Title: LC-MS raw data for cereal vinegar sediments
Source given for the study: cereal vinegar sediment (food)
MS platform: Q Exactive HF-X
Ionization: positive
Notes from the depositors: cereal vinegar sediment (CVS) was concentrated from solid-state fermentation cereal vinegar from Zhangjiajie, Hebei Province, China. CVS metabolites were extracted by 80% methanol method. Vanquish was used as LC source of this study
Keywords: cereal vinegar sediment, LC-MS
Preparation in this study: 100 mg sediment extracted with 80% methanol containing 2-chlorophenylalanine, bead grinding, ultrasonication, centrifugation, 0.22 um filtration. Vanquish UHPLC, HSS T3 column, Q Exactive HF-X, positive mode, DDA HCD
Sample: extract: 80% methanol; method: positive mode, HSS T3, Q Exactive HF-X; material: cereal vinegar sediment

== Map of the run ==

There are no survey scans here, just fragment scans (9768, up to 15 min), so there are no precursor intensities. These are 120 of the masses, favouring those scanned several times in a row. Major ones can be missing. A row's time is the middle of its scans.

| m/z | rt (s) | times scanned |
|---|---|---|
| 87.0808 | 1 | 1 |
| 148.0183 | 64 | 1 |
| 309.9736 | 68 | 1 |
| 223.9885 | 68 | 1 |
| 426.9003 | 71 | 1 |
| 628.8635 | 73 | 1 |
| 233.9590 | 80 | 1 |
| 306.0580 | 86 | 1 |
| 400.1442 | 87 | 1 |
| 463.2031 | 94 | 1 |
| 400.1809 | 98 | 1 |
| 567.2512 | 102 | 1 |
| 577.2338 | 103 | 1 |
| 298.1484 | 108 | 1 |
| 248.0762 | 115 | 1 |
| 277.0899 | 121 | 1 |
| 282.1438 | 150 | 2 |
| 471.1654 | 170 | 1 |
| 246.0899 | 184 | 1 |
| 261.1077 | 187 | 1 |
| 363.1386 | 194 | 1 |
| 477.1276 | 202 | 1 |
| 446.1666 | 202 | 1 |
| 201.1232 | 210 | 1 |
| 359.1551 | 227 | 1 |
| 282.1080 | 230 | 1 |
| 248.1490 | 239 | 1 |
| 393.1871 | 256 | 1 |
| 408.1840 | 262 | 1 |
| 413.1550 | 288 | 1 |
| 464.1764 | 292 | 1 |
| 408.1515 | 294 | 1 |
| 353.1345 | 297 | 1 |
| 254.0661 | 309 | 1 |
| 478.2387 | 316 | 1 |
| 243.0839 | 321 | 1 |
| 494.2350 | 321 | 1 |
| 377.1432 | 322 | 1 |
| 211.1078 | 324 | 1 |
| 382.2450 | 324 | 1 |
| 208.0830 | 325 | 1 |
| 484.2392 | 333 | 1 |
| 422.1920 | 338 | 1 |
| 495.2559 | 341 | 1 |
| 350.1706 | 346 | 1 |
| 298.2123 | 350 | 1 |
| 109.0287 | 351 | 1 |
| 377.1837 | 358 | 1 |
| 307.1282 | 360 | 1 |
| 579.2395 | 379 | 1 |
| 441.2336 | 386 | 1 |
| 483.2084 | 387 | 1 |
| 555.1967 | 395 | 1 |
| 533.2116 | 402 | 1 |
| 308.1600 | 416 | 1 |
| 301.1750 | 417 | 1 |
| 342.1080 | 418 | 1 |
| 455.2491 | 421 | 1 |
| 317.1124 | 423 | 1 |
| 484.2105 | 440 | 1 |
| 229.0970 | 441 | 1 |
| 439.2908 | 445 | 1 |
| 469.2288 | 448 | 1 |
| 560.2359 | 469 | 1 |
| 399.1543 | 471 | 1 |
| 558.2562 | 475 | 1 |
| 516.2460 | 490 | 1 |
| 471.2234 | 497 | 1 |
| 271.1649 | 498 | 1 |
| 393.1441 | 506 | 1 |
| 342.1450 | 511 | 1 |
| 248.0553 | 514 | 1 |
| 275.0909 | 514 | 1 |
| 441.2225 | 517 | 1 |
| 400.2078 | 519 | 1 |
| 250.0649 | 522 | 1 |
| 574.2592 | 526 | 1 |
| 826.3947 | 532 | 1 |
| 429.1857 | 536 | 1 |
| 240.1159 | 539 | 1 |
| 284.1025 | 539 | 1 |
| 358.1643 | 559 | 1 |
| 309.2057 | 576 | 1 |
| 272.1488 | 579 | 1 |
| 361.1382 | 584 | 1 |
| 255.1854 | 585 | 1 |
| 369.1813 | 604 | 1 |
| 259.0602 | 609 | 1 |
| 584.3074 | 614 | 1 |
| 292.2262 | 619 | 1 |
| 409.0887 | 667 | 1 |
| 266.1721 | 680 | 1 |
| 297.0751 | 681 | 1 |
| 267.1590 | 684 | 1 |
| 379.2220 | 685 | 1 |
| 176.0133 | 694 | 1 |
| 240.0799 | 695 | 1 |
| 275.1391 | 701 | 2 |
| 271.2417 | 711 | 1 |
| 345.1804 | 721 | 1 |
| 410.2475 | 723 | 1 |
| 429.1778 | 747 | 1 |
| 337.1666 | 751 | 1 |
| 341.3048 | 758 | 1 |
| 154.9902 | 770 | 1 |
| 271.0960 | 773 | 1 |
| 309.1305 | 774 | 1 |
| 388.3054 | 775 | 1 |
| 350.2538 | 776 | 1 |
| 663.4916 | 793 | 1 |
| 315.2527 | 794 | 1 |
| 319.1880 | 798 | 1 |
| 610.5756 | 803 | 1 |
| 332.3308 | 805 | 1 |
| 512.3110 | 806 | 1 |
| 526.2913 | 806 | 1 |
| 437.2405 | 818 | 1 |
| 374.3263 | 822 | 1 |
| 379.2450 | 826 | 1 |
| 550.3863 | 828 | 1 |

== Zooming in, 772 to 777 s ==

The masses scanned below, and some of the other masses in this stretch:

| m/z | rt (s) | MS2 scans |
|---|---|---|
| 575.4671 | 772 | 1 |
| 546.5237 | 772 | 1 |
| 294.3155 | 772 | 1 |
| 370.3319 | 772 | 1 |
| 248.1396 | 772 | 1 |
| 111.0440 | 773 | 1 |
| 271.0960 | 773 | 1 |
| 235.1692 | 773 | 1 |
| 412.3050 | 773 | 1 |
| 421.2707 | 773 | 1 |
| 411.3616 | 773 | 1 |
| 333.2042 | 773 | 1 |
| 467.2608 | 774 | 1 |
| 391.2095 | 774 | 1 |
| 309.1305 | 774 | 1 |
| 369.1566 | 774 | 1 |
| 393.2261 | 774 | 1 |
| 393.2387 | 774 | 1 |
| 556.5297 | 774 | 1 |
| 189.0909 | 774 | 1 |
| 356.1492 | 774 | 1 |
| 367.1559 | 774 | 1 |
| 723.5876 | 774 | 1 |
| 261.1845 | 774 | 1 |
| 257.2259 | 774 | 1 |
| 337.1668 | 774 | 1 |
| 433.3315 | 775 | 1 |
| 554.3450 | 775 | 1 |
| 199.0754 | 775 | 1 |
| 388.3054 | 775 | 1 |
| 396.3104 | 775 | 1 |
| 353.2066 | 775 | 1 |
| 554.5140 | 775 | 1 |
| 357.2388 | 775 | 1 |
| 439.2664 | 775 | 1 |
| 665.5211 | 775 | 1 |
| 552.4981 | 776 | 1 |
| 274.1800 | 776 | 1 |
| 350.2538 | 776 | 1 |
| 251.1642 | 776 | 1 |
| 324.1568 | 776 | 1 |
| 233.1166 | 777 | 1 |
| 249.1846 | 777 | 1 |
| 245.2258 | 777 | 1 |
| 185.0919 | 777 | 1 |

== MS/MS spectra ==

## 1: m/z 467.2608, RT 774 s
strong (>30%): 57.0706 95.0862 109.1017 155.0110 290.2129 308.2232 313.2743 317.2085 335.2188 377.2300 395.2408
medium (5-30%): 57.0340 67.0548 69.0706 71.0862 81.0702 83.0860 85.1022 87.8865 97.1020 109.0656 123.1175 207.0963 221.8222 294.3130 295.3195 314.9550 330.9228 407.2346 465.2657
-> Ion formula probably C23H40NaO8+. (p = 0.56).
Peak formulas, by exact mass: 57.0340 C3H5O+; 57.0706 C4H9+; 67.0548 C5H7+; 69.0706 C5H9+; 71.0862 C5H11+; 81.0702 C6H9+; 83.0860 C6H11+; 85.1022 C6H13+; 95.0862 C7H11+; 97.1020 C7H13+; 109.0656 C7H9O+; 109.1017 C8H13+; 123.1175 C9H15+; 313.2743 C19H37O3+; 395.2408 C20H36NaO6+ (C3H4O2 lost)

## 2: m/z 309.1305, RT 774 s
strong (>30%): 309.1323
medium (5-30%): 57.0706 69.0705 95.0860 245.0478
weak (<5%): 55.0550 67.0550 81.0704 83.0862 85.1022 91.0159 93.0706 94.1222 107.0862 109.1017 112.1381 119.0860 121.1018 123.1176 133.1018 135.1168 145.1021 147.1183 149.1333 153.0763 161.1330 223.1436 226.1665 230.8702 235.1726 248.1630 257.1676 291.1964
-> Ion formula probably C14H22NaO6+. (p = 0.50).
Peak formulas, by exact mass: 55.0550 C4H7+; 57.0706 C4H9+; 67.0550 C5H7+; 69.0705 C5H9+; 81.0704 C6H9+; 83.0862 C6H11+; 85.1022 C6H13+; 91.0159 C4H4NaO+; 93.0706 C7H9+; 95.0860 C7H11+; 107.0862 C8H11+; 109.1017 C8H13+; 119.0860 C9H11+; 121.1018 C9H13+; 123.1176 C9H15+; 133.1018 C10H13+; 135.1168 C10H15+; 145.1021 C11H13+; 147.1183 C11H15+; 149.1333 C11H17+; 153.0763 C5H13O5+; 161.1330 C12H17+; 309.1323 precursor

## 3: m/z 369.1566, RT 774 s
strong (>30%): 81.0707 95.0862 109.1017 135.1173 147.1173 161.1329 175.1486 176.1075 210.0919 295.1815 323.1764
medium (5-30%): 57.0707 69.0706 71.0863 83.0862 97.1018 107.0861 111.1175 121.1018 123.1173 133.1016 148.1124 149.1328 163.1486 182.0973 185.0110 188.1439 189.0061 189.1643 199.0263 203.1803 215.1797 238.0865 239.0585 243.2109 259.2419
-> Low-mass fragments fit 163.1486 C12H19+, 161.1329 C12H17+, 149.1328 C11H17+, 148.1124 C10H14N+, 147.1173 C11H15+, 135.1173 C10H15+, 133.1016 C10H13+, 123.1173 C9H15+, 121.1018 C9H13+, 111.1175 C8H15+, 109.1017 C8H13+, 107.0861 C8H11+, 97.1018 C7H13+, 95.0862 C7H11+, 83.0862 C6H11+, 81.0707 C6H9+, 71.0863 C5H11+, 69.0706 C5H9+. Formula: undetermined. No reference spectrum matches.

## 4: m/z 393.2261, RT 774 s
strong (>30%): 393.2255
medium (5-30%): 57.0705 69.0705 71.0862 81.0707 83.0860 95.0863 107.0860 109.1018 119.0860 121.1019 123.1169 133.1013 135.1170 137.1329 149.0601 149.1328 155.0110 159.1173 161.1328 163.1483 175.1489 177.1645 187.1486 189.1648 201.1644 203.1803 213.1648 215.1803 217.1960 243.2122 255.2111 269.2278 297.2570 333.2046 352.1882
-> Mass differences fit C6H8O6 to 217.1960, C6H12O6 to 213.1648. Low-mass fragments fit 163.1483 C12H19+, 161.1328 C12H17+, 159.1173 C12H15+, 149.1328 C11H17+, 137.1329 C10H17+, 135.1170 C10H15+, 133.1013 C10H13+, 123.1169 C9H15+, 121.1019 C9H13+, 119.0860 C9H11+, 109.1018 C8H13+, 107.0860 C8H11+, 95.0863 C7H11+, 83.0860 C6H11+, 81.0707 C6H9+, 71.0862 C5H11+, 69.0705 C5H9+, 57.0705 C4H9+. Formula: undetermined. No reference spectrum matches.

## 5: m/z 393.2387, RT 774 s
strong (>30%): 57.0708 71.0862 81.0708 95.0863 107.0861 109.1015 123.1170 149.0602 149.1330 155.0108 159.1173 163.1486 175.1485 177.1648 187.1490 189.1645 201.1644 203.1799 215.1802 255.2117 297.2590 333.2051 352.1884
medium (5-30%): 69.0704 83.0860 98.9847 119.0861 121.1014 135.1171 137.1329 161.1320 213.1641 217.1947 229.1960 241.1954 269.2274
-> Low-mass fragments fit 163.1486 C12H19+, 159.1173 C12H15+, 149.1330 C11H17+, 137.1329 C10H17+, 135.1171 C10H15+, 123.1170 C9H15+, 121.1014 C9H13+, 119.0861 C9H11+, 109.1015 C8H13+, 107.0861 C8H11+, 95.0863 C7H11+, 83.0860 C6H11+, 71.0862 C5H11+, 69.0704 C5H9+. Formula: undetermined. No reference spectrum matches.

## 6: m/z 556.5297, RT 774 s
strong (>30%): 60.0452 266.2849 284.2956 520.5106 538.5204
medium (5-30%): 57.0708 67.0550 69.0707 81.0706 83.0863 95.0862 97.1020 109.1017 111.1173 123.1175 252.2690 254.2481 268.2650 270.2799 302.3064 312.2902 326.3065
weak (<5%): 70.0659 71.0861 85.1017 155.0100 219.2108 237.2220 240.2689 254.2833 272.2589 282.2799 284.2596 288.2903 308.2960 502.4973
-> Probably Cer 34:0;O3, C34H69NO4, as [M+H]+. (p = 0.89).
Peak formulas, by exact mass: 57.0708 C4H9+; 60.0452 C2H6NO+; 67.0550 C5H7+; 69.0707 C5H9+; 71.0861 C5H11+; 81.0706 C6H9+; 83.0863 C6H11+; 95.0862 C7H11+; 97.1020 C7H13+; 109.1017 C8H13+; 111.1173 C8H15+; 123.1175 C9H15+; 252.2690 C17H34N+; 254.2481 C16H32NO+; 266.2849 C18H36N+; 268.2650 C17H34NO+; 270.2799 C17H36NO+; 284.2956 C18H38NO+; 302.3064 C18H40NO2+; 312.2902 C19H38NO2+; 326.3065 C20H40NO2+; 520.5106 C34H66NO2+ (2 H2O lost); 538.5204 C34H68NO3+ (H2O lost)

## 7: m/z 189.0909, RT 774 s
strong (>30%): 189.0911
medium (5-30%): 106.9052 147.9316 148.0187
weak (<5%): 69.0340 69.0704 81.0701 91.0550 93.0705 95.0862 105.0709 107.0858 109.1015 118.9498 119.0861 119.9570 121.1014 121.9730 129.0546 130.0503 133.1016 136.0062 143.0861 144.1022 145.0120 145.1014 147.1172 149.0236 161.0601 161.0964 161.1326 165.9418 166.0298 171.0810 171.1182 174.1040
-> Ion formula probably C12H13O2+. The call may need more than this one scan.

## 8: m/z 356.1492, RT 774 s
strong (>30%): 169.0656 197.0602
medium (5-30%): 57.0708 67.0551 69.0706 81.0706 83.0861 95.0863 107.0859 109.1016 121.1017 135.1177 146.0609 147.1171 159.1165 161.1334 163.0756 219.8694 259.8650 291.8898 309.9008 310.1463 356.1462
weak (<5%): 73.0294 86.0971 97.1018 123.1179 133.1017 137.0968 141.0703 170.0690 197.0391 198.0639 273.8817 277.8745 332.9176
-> Ion formula C20H22NO5+; adduct and structure open. (p = 0.99).
Peak formulas, by exact mass: 57.0708 C4H9+; 67.0551 C5H7+; 69.0706 C5H9+; 73.0294 C3H5O2+; 81.0706 C6H9+; 83.0861 C6H11+; 86.0971 C5H12N+; 95.0863 C7H11+; 97.1018 C7H13+; 107.0859 C8H11+; 109.1016 C8H13+; 121.1017 C9H13+; 123.1179 C9H15+; 133.1017 C10H13+; 135.1177 C10H15+; 137.0968 C9H13O+; 141.0703 C11H9+; 146.0609 C9H8NO+; 147.1171 C11H15+; 159.1165 C12H15+; 161.1334 C12H17+; 163.0756 C10H11O2+; 169.0656 C12H9O+; 197.0602 C13H9O2+

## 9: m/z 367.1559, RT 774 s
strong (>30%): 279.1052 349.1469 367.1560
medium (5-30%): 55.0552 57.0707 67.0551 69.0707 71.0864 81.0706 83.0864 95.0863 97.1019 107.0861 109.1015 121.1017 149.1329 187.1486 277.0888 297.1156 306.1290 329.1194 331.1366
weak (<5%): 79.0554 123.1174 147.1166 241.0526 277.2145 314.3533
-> Mass differences fit H2O to 349.1469, 2 H2O to 331.1366. Formula candidates: C20H20FN4O2+ 0.71. Top candidate: [M+H]+ of C20H19FN4O2. Assuming C20H20FN4O2+: peaks explained: 349.1469 C20H18FN4O+, 331.1366 C20H16FN4+, 279.1052 C16H12FN4+, 277.0888 C16H10FN4+, 241.0526 C12H6FN4O+, 147.1166 C11H15+, 121.1017 C9H13+, 109.1015 C8H13+, 107.0861 C8H11+, 97.1019 C7H13+, 95.0863 C7H11+, 83.0864 C6H11+, 81.0706 C6H9+, 71.0864 C5H11+, 69.0707 C5H9+, 67.0551 C5H7+, 57.0707 C4H9+, 55.0552 C4H7+. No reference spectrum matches.

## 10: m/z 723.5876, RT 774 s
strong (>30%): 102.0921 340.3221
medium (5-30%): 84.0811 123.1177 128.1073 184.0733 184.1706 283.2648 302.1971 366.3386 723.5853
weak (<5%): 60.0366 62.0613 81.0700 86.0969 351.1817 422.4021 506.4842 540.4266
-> Likely formula C42H78N2O7 ([M+H]+, ion C42H79N2O7+). (p = 0.76).
Peak formulas, by exact mass: 84.0811 C5H10N+; 102.0921 C5H12NO+; 123.1177 C9H15+; 128.1073 C7H14NO+; 184.1706 C11H22NO+; 283.2648 C18H35O2+; 302.1971 C15H28NO5+; 340.3221 C21H42NO2+; 366.3386 C23H44NO2+; 723.5853 precursor
Ranked candidates for C42H78N2O7 [M+H]+: CCCCCCCCCCCCCCCC(=O)OCCN1C(C)(C)CC(OC(=O)CCC(=O)OC2CC(C)(C)N(CCO)C(C)(C)C2)CC1(C)C (in silico) 0.19; other 0.81

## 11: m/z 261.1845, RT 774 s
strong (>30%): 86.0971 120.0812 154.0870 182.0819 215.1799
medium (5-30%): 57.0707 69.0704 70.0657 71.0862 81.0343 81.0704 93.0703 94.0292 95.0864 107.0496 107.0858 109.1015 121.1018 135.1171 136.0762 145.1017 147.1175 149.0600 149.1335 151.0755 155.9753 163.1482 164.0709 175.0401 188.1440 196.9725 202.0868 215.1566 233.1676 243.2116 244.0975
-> Mass differences fit CH2O2 to 215.1799. Low-mass fragments fit 149.1335 C11H17+, 147.1175 C11H15+, 145.1017 C11H13+, 135.1171 C10H15+, 121.1018 C9H13+, 109.1015 C8H13+, 107.0858 C8H11+, 107.0496 C7H7O+, 95.0864 C7H11+, 93.0703 C7H9+, 86.0971 C5H12N+, 81.0704 C6H9+, 81.0343 C5H5O+, 71.0862 C5H11+, 70.0657 C4H8N+, 69.0704 C5H9+. Formula: undetermined. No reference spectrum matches.

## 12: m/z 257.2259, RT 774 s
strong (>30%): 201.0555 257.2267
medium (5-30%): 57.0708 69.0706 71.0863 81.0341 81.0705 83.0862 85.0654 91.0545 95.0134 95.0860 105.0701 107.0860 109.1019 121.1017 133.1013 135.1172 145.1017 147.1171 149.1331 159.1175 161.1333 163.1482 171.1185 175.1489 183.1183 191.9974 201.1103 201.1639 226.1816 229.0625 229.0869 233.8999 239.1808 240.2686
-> Ion formula probably C19H29+. (p = 0.66).
Peak formulas, by exact mass: 57.0708 C4H9+; 69.0706 C5H9+; 71.0863 C5H11+; 81.0705 C6H9+; 83.0862 C6H11+; 91.0545 C7H7+; 95.0860 C7H11+; 105.0701 C8H9+; 107.0860 C8H11+; 109.1019 C8H13+; 121.1017 C9H13+; 133.1013 C10H13+; 135.1172 C10H15+; 145.1017 C11H13+; 147.1171 C11H15+; 149.1331 C11H17+; 159.1175 C12H15+ (C7H14 lost); 161.1333 C12H17+ (C7H12 lost); 163.1482 C12H19+ (C7H10 lost); 171.1185 C13H15+ (C6H14 lost); 175.1489 C13H19+ (C6H10 lost); 201.1639 C15H21+ (C4H8 lost); 257.2267 precursor
Ranked candidates for C19H30O [M+H-H2O]+: Androstenol, CC12C=CCC1C1CCC3CC(O)CCC3(C)C1CC2 0.09; CC12CCCC=C1CCC1C2CCC2(C)C(O)CCC12 0.03; other 0.88

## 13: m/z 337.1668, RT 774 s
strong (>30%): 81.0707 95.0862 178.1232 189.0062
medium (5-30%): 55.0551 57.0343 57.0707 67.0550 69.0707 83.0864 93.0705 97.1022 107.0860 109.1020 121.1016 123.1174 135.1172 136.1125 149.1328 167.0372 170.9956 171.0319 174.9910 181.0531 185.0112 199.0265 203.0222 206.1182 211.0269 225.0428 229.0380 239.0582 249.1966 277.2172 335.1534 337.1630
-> Low-mass fragments fit 149.1328 C11H17+, 136.1125 C9H14N+, 135.1172 C10H15+, 123.1174 C9H15+, 121.1016 C9H13+, 109.1020 C8H13+, 107.0860 C8H11+, 95.0862 C7H11+, 93.0705 C7H9+, 83.0864 C6H11+, 81.0707 C6H9+, 67.0550 C5H7+. Formula: undetermined. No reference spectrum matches.

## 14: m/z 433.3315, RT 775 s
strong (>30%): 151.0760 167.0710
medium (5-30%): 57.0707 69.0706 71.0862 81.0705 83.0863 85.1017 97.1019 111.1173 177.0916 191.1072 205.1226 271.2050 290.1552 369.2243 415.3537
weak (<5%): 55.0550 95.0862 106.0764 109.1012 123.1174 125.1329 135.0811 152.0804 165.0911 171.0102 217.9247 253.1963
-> Ion formula probably C27H45O4+. (p = 0.62).
Peak formulas, by exact mass: 55.0550 C4H7+; 57.0707 C4H9+; 69.0706 C5H9+; 71.0862 C5H11+; 81.0705 C6H9+; 83.0863 C6H11+; 85.1017 C6H13+; 97.1019 C7H13+; 109.1012 C8H13+; 111.1173 C8H15+; 125.1329 C9H17+; 151.0760 C9H11O2+; 167.0710 C9H11O3+; 177.0916 C11H13O2+; 191.1072 C12H15O2+; 205.1226 C13H17O2+

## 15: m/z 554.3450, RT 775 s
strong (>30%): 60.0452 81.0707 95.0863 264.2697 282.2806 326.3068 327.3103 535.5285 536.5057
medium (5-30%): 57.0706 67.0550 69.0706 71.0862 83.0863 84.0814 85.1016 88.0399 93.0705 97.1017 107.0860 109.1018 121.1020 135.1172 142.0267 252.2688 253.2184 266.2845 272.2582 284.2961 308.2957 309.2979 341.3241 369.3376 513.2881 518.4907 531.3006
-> Low-mass fragments fit 135.1172 C10H15+, 121.1020 C9H13+, 109.1018 C8H13+, 107.0860 C8H11+, 97.1017 C7H13+, 95.0863 C7H11+, 93.0705 C7H9+, 88.0399 C3H6NO2+, 85.1016 C6H13+, 84.0814 C5H10N+, 83.0863 C6H11+, 81.0707 C6H9+, 71.0862 C5H11+, 69.0706 C5H9+, 67.0550 C5H7+, 57.0706 C4H9+. Formula: undetermined. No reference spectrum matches.

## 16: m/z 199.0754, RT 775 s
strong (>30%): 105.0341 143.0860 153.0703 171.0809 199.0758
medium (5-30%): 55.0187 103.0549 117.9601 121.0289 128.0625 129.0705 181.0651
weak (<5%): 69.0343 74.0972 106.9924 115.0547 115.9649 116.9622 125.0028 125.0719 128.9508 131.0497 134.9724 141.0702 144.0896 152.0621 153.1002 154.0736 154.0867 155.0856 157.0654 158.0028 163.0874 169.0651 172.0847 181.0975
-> Ion formula C13H11O2+; adduct and structure open. (p = 1.00).
Peak formulas, by exact mass: 55.0187 C3H3O+; 103.0549 C8H7+ (C5H4O2 lost); 105.0341 C7H5O+ (C6H6O lost); 115.0547 C9H7+ (C4H4O2 lost); 121.0289 C7H5O2+ (C6H6 lost); 128.0625 C10H8+•; 129.0705 C10H9+ (C3H2O2 lost); 131.0497 C9H7O+ (C4H4O lost); 143.0860 C11H11+ (C2O2 lost); 153.0703 C12H9+ (CH2O2 lost); 171.0809 C12H11O+ (CO lost); 181.0651 C13H9O+ (H2O lost); 199.0758 precursor

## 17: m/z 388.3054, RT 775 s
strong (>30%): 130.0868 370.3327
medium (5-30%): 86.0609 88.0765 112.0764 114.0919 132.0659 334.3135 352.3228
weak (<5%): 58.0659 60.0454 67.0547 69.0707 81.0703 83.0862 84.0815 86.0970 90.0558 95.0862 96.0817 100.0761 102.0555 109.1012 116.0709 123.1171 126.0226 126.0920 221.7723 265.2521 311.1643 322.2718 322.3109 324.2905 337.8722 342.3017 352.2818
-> Low-mass fragments fit 132.0659 C5H10NO3+, 130.0868 C6H12NO2+, 114.0919 C6H12NO+, 112.0764 C6H10NO+, 88.0765 C4H10NO+, 86.0609 C4H8NO+. Formula: undetermined. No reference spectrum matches.

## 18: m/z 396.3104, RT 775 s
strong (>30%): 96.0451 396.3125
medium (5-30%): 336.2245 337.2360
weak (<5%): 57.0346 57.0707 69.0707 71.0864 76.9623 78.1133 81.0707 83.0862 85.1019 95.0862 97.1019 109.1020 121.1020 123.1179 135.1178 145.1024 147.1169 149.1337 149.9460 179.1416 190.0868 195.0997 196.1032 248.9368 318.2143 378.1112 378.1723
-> Low-mass fragments fit 109.1020 C8H13+, 96.0451 C5H6NO+, 95.0862 C7H11+, 83.0862 C6H11+, 81.0707 C6H9+. Formula: undetermined. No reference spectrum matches.

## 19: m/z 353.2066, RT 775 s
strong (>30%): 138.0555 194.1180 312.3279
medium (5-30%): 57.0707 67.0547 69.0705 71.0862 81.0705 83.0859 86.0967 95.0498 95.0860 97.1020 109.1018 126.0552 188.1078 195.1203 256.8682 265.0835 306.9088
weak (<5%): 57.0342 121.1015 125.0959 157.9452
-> Ion formula probably C18H29N2O5+. This ion alone may not settle the call. (p = 0.58).
Peak formulas, by exact mass: 57.0707 C4H9+; 67.0547 C5H7+; 69.0705 C5H9+; 71.0862 C5H11+; 81.0705 C6H9+; 83.0859 C6H11+; 86.0967 C5H12N+; 95.0498 C6H7O+; 95.0860 C7H11+; 97.1020 C7H13+; 109.1018 C8H13+; 121.1015 C9H13+; 125.0959 C8H13O+; 126.0552 C6H8NO2+; 138.0555 C7H8NO2+; 188.1078 C12H14NO+; 194.1180 C11H16NO2+

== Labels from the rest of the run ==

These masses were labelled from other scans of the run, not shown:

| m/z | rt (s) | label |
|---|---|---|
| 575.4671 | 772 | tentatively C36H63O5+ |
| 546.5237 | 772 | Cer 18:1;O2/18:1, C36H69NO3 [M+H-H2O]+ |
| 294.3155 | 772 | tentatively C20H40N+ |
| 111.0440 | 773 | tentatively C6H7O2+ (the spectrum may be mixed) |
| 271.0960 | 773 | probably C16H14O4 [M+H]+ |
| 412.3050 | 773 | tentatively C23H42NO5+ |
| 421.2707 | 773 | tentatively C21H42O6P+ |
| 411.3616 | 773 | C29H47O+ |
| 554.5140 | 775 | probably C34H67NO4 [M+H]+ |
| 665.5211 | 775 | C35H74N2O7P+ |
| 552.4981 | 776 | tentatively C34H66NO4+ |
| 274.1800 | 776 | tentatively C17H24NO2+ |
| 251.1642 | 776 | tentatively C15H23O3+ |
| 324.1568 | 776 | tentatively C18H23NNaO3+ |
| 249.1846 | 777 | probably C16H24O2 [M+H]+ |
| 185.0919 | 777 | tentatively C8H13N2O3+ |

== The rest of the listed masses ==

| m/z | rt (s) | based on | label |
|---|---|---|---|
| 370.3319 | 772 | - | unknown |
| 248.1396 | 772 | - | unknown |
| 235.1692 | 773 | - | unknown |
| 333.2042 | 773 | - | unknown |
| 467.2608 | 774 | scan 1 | tentatively C23H40NaO8+ |
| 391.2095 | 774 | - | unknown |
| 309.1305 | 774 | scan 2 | tentatively C14H22NaO6+ |
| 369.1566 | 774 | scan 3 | unknown |
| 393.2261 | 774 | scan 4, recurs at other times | unknown (perhaps background, or a peak's tail) |
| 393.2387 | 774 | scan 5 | unknown |
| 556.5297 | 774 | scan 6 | likely Cer 34:0;O3, C34H69NO4 [M+H]+ |
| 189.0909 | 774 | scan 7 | tentatively C12H13O2+ |
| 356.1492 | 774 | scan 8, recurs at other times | C20H22NO5+ (perhaps background, or a peak's tail) |
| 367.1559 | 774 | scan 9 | unknown |
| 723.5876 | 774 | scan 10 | probably C42H78N2O7 [M+H]+ |
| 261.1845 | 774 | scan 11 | unknown |
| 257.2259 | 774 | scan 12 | tentatively C19H29+ |
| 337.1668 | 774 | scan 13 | unknown |
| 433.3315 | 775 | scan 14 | tentatively C27H45O4+ |
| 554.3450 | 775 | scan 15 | unknown |
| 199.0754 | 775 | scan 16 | C13H11O2+ |
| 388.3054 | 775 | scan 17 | unknown |
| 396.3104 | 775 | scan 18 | unknown |
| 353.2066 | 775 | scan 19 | tentatively C18H29N2O5+ |
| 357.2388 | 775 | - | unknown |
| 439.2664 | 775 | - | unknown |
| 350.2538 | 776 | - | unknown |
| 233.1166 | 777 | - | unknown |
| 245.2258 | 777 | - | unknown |